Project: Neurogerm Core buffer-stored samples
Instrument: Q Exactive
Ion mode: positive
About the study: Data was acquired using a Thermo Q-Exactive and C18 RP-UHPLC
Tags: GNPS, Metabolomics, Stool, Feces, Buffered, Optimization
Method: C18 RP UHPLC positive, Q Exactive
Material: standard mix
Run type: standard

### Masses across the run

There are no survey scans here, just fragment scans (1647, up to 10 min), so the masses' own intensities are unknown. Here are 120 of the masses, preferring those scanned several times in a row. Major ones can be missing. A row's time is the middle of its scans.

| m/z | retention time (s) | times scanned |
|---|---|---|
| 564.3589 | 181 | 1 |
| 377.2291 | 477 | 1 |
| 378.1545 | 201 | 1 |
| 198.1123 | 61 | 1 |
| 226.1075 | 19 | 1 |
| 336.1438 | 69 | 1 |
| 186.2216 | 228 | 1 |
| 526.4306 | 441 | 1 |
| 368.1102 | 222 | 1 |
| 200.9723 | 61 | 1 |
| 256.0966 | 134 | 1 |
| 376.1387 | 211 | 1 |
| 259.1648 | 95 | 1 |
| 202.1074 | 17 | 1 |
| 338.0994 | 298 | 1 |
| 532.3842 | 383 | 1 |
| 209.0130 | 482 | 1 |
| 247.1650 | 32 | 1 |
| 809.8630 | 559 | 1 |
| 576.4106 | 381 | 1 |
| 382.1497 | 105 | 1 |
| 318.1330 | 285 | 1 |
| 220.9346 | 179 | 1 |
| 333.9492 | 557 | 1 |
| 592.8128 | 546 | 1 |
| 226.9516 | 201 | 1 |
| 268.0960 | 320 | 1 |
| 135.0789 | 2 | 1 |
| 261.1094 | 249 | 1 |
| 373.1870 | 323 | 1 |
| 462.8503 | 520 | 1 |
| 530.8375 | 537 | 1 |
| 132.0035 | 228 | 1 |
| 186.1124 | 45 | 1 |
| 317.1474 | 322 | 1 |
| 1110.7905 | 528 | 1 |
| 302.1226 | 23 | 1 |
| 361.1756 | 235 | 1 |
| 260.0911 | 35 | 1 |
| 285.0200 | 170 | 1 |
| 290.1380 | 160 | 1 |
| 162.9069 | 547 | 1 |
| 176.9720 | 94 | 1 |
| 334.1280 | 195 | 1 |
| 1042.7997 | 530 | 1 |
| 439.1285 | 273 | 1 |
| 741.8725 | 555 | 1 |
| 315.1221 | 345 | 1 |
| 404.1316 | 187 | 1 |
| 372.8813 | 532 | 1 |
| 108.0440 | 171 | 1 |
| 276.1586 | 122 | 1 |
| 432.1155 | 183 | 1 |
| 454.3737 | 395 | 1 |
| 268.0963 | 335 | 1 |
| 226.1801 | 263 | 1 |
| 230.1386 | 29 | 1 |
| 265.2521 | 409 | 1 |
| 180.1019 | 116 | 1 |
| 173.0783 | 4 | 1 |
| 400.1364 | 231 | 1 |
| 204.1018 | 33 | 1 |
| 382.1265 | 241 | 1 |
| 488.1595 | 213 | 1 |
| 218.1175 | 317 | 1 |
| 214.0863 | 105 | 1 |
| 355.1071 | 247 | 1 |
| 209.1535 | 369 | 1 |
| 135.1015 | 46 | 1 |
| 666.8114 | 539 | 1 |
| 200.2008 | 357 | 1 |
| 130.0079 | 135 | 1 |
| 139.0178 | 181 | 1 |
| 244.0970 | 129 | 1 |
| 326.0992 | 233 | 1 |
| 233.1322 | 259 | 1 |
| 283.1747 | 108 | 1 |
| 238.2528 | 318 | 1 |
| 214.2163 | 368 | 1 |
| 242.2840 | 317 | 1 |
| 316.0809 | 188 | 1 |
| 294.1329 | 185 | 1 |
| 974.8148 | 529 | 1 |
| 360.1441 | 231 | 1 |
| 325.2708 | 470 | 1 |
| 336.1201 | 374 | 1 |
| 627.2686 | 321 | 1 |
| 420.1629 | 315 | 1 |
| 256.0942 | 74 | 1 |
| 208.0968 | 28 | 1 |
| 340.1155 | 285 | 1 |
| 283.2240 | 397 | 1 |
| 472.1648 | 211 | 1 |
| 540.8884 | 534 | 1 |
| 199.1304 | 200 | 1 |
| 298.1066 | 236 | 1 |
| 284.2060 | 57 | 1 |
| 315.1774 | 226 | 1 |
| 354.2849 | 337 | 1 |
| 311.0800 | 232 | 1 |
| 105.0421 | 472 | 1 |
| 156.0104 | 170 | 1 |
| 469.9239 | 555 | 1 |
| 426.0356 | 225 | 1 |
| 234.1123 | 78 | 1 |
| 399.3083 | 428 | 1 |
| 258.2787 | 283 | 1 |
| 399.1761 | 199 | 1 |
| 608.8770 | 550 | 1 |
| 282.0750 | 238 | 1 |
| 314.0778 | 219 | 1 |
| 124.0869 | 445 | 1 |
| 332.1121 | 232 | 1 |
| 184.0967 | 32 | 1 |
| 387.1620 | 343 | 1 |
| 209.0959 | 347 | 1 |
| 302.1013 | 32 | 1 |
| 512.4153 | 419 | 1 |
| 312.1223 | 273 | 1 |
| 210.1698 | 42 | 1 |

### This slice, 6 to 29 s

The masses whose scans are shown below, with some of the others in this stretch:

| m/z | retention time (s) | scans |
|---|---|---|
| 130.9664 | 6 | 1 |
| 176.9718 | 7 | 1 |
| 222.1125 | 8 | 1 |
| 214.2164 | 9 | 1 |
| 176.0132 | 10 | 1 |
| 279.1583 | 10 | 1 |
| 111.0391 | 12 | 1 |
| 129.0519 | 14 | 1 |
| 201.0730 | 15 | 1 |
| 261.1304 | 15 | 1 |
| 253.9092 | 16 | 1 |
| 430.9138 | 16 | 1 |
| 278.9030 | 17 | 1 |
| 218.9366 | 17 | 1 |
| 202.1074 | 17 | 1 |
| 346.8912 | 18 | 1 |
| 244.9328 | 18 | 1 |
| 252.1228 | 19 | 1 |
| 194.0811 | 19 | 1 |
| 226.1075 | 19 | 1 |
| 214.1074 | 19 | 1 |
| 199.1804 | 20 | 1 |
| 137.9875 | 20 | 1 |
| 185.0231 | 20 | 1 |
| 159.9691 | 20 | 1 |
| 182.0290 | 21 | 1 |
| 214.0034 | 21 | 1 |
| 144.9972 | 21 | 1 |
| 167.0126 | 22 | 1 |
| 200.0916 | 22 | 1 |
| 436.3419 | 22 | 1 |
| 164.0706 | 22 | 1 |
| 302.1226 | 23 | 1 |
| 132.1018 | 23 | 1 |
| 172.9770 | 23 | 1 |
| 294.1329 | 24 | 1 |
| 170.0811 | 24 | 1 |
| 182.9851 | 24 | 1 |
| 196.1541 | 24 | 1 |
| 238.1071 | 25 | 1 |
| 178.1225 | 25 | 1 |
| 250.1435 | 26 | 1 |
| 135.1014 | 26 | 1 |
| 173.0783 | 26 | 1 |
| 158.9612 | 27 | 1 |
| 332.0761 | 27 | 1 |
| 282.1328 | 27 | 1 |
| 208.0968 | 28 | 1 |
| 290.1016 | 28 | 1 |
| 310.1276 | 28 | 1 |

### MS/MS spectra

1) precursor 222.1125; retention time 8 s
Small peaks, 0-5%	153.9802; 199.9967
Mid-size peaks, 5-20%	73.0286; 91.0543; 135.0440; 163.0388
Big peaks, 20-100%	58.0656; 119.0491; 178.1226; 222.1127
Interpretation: The ion is C12H16NO3+. Estimated probability 1.00.
Chance of each structure for C12H16NO3 [M]+: C[N+](C)(C)CC(=O)c1ccc(C(=O)O)cc1 (in silico): 0.09 | C[N+](C)(C)C(C(=O)O)C(=O)c1ccccc1 (in silico): 0.07 | not listed: 0.84
Peak assignments: 58.0656 C3H8N+ loss of C9H8O3 | 73.0286 C3H5O2+ loss of C9H11NO | 91.0543 C7H7+ loss of C5H9NO3 | 119.0491 C8H7O+ loss of C4H9NO2 | 135.0440 C8H7O2+ loss of C4H9NO | 163.0388 C9H7O3+ loss of C3H9N | 178.1226 C11H16NO+ loss of CO2 | 222.1127 C12H16NO3+ precursor

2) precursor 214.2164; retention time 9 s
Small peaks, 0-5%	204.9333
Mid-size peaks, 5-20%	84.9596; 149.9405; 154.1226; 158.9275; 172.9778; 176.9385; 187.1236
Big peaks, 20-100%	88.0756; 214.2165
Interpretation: C13H28NO+; most likely C13H27NO as [M+H]+. No structure assigned.

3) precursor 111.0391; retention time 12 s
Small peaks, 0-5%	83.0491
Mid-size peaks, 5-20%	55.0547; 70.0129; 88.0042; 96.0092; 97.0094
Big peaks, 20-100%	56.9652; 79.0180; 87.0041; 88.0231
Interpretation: No formula scored well. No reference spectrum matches.

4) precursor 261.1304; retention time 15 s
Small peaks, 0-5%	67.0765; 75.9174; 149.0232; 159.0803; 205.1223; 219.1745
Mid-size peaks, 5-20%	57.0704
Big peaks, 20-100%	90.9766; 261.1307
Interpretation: The ion is C10H22NaO6+. This ion alone may not settle the call.

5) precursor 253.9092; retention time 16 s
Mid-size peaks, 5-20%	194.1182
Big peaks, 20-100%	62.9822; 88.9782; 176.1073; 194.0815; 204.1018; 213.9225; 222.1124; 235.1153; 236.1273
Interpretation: No formula scored well. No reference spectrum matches.

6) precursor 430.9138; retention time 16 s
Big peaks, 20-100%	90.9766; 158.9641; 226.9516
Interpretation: Likely salt cluster ion. Estimated probability 0.84.

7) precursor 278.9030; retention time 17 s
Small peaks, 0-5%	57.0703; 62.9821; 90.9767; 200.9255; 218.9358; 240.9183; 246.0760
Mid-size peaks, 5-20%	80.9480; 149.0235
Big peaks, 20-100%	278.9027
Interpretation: Likely inorganic or metal-containing ion. This scan alone may not settle the call. Estimated probability 0.78.

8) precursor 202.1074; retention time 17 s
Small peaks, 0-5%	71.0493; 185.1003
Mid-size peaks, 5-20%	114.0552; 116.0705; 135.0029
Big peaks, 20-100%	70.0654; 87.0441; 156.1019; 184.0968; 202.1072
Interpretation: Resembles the [M+H]+ spectrum of 3-hydroxybutyroyl 2-aminopentanoic acid (CCCC(NC(=O)CC(C)O)C(=O)O, m/z 204.1230); the precursor differs by -H2. That gives C9H15NO4 ([M+H]+). The formula is firmer than the structure.
Peak assignments: 70.0654 C4H8N+ loss of C5H8O4 | 87.0441 C4H7O2+ loss of C5H9NO2 | 114.0552 C5H8NO2+ loss of C4H8O2 | 116.0705 C5H10NO2+ loss of C4H6O2 | 156.1019 C8H14NO2+ loss of CH2O2 | 184.0968 C9H14NO3+ loss of H2O | 202.1072 C9H16NO4+ precursor

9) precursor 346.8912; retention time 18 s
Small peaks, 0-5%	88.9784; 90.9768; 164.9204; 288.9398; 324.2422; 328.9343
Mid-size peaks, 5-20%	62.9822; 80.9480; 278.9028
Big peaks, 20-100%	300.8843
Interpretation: Likely inorganic or metal-containing ion. Estimated probability 0.80.

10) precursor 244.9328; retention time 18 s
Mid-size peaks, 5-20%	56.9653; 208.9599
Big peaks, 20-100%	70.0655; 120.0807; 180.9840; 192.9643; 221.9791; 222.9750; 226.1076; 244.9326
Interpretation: Likely inorganic or metal-containing ion. Estimated probability 0.80.

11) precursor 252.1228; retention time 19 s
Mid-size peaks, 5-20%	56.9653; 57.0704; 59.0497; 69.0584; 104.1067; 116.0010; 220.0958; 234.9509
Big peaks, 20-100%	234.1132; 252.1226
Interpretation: The ion is C13H18NO4+. Estimated probability 0.92.
Peak assignments: 57.0704 C4H9+ loss of C9H9NO4 | 59.0497 C3H7O+ loss of C10H11NO3 | 104.1067 C5H14NO+ loss of C8H4O3 | 220.0958 C12H14NO3+ loss of CH4O | 234.1132 C13H16NO3+ loss of H2O | 252.1226 C13H18NO4+ precursor

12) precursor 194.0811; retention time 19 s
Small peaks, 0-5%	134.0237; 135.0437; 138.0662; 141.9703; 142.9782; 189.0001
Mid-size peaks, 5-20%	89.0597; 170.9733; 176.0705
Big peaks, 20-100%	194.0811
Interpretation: The ion is C10H12NO3+. This scan alone may not settle the call. Estimated probability 0.95.
Peak assignments: 89.0597 C4H9O2+ loss of C6H3NO | 134.0237 C7H4NO2+ loss of C3H8O | 135.0437 C8H7O2+ loss of C2H5NO | 176.0705 C10H10NO2+ loss of H2O | 194.0811 C10H12NO3+ precursor

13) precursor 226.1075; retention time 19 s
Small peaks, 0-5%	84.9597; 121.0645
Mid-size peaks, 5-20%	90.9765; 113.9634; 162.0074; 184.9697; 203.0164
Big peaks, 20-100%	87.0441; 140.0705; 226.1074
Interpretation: C11H16NO4+; most likely C11H15NO4 as [M+H]+. No structure assigned. This scan alone may not settle the call. Estimated probability 0.76.
Chance of each structure for C11H15NO4 [M+H]+: 4-(2-ethyl-3-hydroxy-4-oxo-1-pyridinyl)butanoic acid, CCc1c(O)c(=O)ccn1CCCC(=O)O: 0.15 | not listed: 0.85
Peak assignments: 87.0441 C4H7O2+ loss of C7H9NO2 | 121.0645 C8H9O+ loss of C3H7NO3 | 140.0705 C7H10NO2+ loss of C4H6O2 | 226.1074 C11H16NO4+ precursor

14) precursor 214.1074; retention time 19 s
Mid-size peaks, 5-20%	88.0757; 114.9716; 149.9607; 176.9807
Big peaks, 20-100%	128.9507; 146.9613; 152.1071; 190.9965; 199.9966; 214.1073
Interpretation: Ion formula probably C10H16NO4+. Much of the strong signal is not assigned to this ion.

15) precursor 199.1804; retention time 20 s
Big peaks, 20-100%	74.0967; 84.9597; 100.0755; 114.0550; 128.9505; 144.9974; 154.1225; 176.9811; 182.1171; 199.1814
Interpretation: Ion formula probably C11H23N2O+. This scan alone may not settle the call. Much of the strong signal is not assigned to this ion.

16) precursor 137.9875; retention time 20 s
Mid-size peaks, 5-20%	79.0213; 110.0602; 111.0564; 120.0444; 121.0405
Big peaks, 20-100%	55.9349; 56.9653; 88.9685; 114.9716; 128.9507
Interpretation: Likely inorganic or metal-containing ion. Estimated probability 0.80.

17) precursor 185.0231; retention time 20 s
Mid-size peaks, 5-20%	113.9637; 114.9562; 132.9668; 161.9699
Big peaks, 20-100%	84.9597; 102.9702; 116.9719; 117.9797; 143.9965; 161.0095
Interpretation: Likely inorganic or metal-containing ion. Estimated probability 0.80.

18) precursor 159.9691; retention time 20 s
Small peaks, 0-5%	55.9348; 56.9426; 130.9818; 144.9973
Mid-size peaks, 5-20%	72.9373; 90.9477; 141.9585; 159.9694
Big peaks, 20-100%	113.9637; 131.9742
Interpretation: Likely inorganic or metal-containing ion. Estimated probability 0.80.

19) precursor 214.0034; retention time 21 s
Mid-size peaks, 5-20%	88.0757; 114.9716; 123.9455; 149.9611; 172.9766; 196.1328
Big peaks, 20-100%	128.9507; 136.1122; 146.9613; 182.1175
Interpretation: Likely inorganic or metal-containing ion. Estimated probability 0.80.

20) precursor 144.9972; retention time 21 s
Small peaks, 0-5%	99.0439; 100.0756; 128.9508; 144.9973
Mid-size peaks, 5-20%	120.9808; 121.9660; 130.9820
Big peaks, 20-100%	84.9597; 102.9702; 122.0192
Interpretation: Likely inorganic or metal-containing ion. Estimated probability 0.80.

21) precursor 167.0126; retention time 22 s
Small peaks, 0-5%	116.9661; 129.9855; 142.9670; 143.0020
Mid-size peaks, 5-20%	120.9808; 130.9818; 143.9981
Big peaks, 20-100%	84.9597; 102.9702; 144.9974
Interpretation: Likely inorganic or metal-containing ion. Estimated probability 0.80.

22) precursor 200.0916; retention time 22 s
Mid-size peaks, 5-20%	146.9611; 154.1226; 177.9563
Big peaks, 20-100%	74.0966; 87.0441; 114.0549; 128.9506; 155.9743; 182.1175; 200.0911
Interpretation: C9H14NO4+; most likely C9H13NO4 as [M+H]+. No structure assigned.

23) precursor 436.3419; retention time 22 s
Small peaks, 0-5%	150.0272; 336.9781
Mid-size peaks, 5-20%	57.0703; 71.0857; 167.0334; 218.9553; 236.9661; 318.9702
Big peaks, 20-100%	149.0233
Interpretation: C26H46NO4+; most likely C26H42O4 as [M+NH4]+. No structure assigned. Estimated probability 0.91.
Chance of each structure for C26H42O4 [M+NH4]+: Dinonyl phthalate, CCCCCCCCCOC(=O)c1ccccc1C(=O)OCCCCCCCCC: 0.11 | Octyl decyl phthalate, CCCCCCCCCCOC(=O)c1ccccc1C(=O)OCCCCCCCC: 0.05 | 1-O-heptyl 2-O-undecyl benzene-1,2-dicarboxylate, CCCCCCCCCCCOC(=O)c1ccccc1C(=O)OCCCCCCC: 0.04 | bis(2-ethylheptyl) benzene-1,2-dicarboxylate, CCCCCC(CC)COC(=O)c1ccccc1C(=O)OCC(CC)CCCCC: 0.03 | not listed: 0.77
Peak assignments: 57.0703 C4H9+ | 71.0857 C5H11+ | 149.0233 C8H5O3+ | 167.0334 C8H7O4+

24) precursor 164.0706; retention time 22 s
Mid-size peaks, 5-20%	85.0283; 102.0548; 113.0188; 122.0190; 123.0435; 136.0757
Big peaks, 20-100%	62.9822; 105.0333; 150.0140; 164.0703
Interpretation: Ion formula probably C9H10NO2+.

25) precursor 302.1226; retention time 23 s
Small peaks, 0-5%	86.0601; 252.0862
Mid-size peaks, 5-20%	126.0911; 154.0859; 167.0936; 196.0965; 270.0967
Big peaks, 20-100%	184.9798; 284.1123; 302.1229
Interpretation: Losses from the precursor: H2O to 284.1123, CH4O to 270.0967, C6H8O6 to 126.0911. No formula scored well. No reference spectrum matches.

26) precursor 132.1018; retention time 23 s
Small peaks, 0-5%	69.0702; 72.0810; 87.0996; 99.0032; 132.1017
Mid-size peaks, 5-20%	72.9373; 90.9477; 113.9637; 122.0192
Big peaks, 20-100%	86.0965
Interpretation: C6H14NO2+; most likely C6H13NO2 as [M+H]+. No structure assigned. Estimated probability 0.98. Likely class: Carboxylic acids and derivatives.
Chance of each structure for C6H13NO2 [M+H]+: Leucine, CC(C)CC(N)C(=O)O: 0.19 | Isoleucine, CCC(C)C(N)C(=O)O: 0.12 | Norleucine, CCCCC(N)C(=O)O: 0.05 | not listed: 0.64
Peak assignments: 86.0965 C5H12N+ loss of CH2O2 | 132.1017 C6H14NO2+ precursor

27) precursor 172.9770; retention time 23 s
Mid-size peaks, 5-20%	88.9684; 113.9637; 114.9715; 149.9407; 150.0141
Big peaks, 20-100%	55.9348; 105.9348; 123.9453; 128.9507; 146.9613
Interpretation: Likely inorganic or metal-containing ion. Estimated probability 0.80.

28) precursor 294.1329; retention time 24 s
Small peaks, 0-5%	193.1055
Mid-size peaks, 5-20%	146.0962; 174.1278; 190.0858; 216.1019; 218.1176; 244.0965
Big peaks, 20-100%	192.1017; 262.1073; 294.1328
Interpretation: Ion formula probably C15H20NO5+. This spectrum alone may not be enough to confirm it. Estimated probability 0.61.
Peak assignments: 146.0962 C10H12N+ loss of C5H8O5 | 174.1278 C12H16N+ loss of C3H4O5 | 190.0858 C11H12NO2+ loss of C4H8O3 | 192.1017 C11H14NO2+ loss of C4H6O3 | 216.1019 C13H14NO2+ loss of C2H6O3 | 218.1176 C13H16NO2+ loss of C2H4O3 | 244.0965 C14H14NO3+ | 262.1073 C14H16NO4+ loss of CH4O | 294.1328 C15H20NO5+ precursor

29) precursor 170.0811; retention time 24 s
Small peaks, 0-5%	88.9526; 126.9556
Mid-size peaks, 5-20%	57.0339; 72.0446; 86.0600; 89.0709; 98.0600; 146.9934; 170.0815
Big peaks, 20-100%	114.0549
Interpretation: The ion is C8H12NO3+. Estimated probability 0.99.
Peak assignments: 57.0339 C3H5O+ loss of C5H7NO2 | 72.0446 C3H6NO+ loss of C5H6O2 | 86.0600 C4H8NO+ loss of C4H4O2 | 98.0600 C5H8NO+ loss of C3H4O2 | 114.0549 C5H8NO2+ loss of C3H4O | 170.0815 C8H12NO3+ precursor

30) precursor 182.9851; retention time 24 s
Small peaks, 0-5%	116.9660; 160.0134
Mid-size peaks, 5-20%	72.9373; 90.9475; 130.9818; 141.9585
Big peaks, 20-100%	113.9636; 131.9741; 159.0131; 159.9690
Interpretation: Likely inorganic or metal-containing ion. Estimated probability 0.80.

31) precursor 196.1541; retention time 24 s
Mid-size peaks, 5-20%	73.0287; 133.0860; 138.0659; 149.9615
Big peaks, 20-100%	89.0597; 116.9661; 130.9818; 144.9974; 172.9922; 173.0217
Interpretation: Ion formula probably C8H22NO4+. Much of the strong signal is not assigned to this ion.

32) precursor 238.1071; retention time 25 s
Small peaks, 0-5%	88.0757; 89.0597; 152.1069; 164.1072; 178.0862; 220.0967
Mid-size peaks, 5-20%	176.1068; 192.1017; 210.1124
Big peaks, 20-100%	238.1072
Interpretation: C12H16NO4+; most likely C12H15NO4 as [M+H]+. No structure assigned. Estimated probability 0.76.
Peak assignments: 88.0757 C4H10NO+ loss of C8H6O3 | 89.0597 C4H9O2+ loss of C8H7NO2 | 152.1069 C9H14NO+ loss of C3H2O3 | 164.1072 C10H14NO+ loss of C2H2O3 | 176.1068 C11H14NO+ loss of CH2O3 | 178.0862 C10H12NO2+ loss of C2H4O2 | 192.1017 C11H14NO2+ loss of CH2O2 | 210.1124 C11H16NO3+ loss of CO | 220.0967 C12H14NO3+ loss of H2O | 238.1072 C12H16NO4+ precursor

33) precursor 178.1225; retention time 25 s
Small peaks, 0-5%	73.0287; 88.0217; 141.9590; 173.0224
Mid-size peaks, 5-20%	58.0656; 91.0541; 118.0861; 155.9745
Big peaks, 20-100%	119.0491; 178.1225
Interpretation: [M]+ of C11H16NO, probably trimethyl(phenacyl)azanium, C[N+](C)(C)CC(=O)c1ccccc1. This scan alone may not settle the call. Estimated probability 0.70.
Chance of each structure for C11H16NO [M]+: trimethyl(phenacyl)azanium, C[N+](C)(C)CC(=O)c1ccccc1: 0.70 | not listed: 0.30
Peak assignments: 58.0656 C3H8N+ dimethyliminium | 91.0541 C7H7+ loss of C4H9NO | 119.0491 C8H7O+ (piece *CC(=O)c1ccccc1) | 178.1225 C11H16NO+ precursor

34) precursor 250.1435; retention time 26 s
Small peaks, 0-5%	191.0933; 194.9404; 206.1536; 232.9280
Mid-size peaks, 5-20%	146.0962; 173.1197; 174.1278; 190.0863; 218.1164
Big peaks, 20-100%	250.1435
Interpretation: The ion is C14H20NO3+. Estimated probability 0.99.
Peak assignments: 146.0962 C10H12N+ loss of C4H8O3 | 173.1197 C12H15N+• | 174.1278 C12H16N+ loss of C2H4O3 | 190.0863 C11H12NO2+ loss of C3H8O | 191.0933 C11H13NO2+• | 206.1536 C13H20NO+ loss of CO2 | 218.1164 C13H16NO2+ loss of CH4O | 250.1435 C14H20NO3+ precursor

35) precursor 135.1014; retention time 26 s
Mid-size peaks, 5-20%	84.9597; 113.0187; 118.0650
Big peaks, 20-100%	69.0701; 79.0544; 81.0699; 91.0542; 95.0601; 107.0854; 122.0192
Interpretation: C6H15O3+; most likely C6H14O3 as [M+H]+. No structure assigned.

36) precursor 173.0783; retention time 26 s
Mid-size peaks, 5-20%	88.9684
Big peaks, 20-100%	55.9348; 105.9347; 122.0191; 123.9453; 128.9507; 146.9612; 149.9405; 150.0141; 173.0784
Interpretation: Likely inorganic or metal-containing ion. This scan alone may not settle the call. Estimated probability 0.78.

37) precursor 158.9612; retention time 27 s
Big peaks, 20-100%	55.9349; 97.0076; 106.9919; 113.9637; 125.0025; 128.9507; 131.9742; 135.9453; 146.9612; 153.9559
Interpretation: Likely inorganic or metal-containing ion. Estimated probability 0.80.

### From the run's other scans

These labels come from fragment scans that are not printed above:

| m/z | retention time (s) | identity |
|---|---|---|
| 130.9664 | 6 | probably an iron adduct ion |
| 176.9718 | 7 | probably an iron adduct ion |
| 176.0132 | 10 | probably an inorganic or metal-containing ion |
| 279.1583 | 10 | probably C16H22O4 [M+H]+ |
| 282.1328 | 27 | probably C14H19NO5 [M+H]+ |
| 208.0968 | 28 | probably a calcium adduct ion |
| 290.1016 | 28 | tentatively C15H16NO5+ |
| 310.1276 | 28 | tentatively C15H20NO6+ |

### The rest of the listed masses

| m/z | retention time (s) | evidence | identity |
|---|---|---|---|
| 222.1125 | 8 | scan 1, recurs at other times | C12H16NO3+ (perhaps background, or a peak's tail) |
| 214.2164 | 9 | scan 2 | probably C13H27NO [M+H]+ |
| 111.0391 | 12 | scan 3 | no label |
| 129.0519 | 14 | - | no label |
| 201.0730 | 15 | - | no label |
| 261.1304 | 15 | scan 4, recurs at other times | probably C10H22NaO6+ (perhaps background, or a peak's tail) |
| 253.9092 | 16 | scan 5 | no label |
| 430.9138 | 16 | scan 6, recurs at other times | probably a salt cluster ion (perhaps background, or a peak's tail) |
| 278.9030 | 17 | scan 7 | probably an inorganic or metal-containing ion |
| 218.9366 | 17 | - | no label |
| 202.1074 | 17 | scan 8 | probably C9H15NO4 [M+H]+ |
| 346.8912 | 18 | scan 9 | probably an inorganic or metal-containing ion |
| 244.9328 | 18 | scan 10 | probably an inorganic or metal-containing ion |
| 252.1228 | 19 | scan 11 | C13H18NO4+ |
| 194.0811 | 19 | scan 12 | probably C10H12NO3+ |
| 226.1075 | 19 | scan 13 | probably C11H15NO4 [M+H]+ |
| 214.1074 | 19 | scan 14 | tentatively C10H16NO4+ (the spectrum may be mixed) |
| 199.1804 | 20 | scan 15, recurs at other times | tentatively C11H23N2O+ (the spectrum may be mixed) (perhaps background, or a peak's tail) |
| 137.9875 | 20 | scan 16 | probably an inorganic or metal-containing ion |
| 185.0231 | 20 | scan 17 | probably an inorganic or metal-containing ion |
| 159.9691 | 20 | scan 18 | probably an inorganic or metal-containing ion |
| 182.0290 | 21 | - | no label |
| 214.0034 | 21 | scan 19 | probably an inorganic or metal-containing ion |
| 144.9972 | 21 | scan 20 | probably an inorganic or metal-containing ion |
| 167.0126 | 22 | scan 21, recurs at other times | probably an inorganic or metal-containing ion (perhaps background, or a peak's tail) |
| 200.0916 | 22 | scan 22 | probably C9H13NO4 [M+H]+ |
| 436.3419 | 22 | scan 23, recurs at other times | probably C26H42O4 [M+NH4]+ (perhaps background, or a peak's tail) |
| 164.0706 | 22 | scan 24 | tentatively C9H10NO2+ |
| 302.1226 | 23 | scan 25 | no label |
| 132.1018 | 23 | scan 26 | probably C6H13NO2 [M+H]+ |
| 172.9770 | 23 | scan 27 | probably an inorganic or metal-containing ion |
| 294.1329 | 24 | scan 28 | tentatively C15H20NO5+ |
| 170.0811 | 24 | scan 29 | C8H12NO3+ |
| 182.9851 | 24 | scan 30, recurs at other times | probably an inorganic or metal-containing ion (perhaps background, or a peak's tail) |
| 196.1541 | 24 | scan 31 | tentatively C8H22NO4+ (the spectrum may be mixed) |
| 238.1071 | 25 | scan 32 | probably C12H15NO4 [M+H]+ |
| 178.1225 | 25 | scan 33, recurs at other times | likely trimethyl(phenacyl)azanium, C11H16NO [M]+ (perhaps background, or a peak's tail) |
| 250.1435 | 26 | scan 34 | C14H20NO3+ |
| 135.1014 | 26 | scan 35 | probably C6H14O3 [M+H]+ |
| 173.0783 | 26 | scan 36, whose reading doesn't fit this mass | no label |
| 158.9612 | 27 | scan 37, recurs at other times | probably an inorganic or metal-containing ion (perhaps background, or a peak's tail) |
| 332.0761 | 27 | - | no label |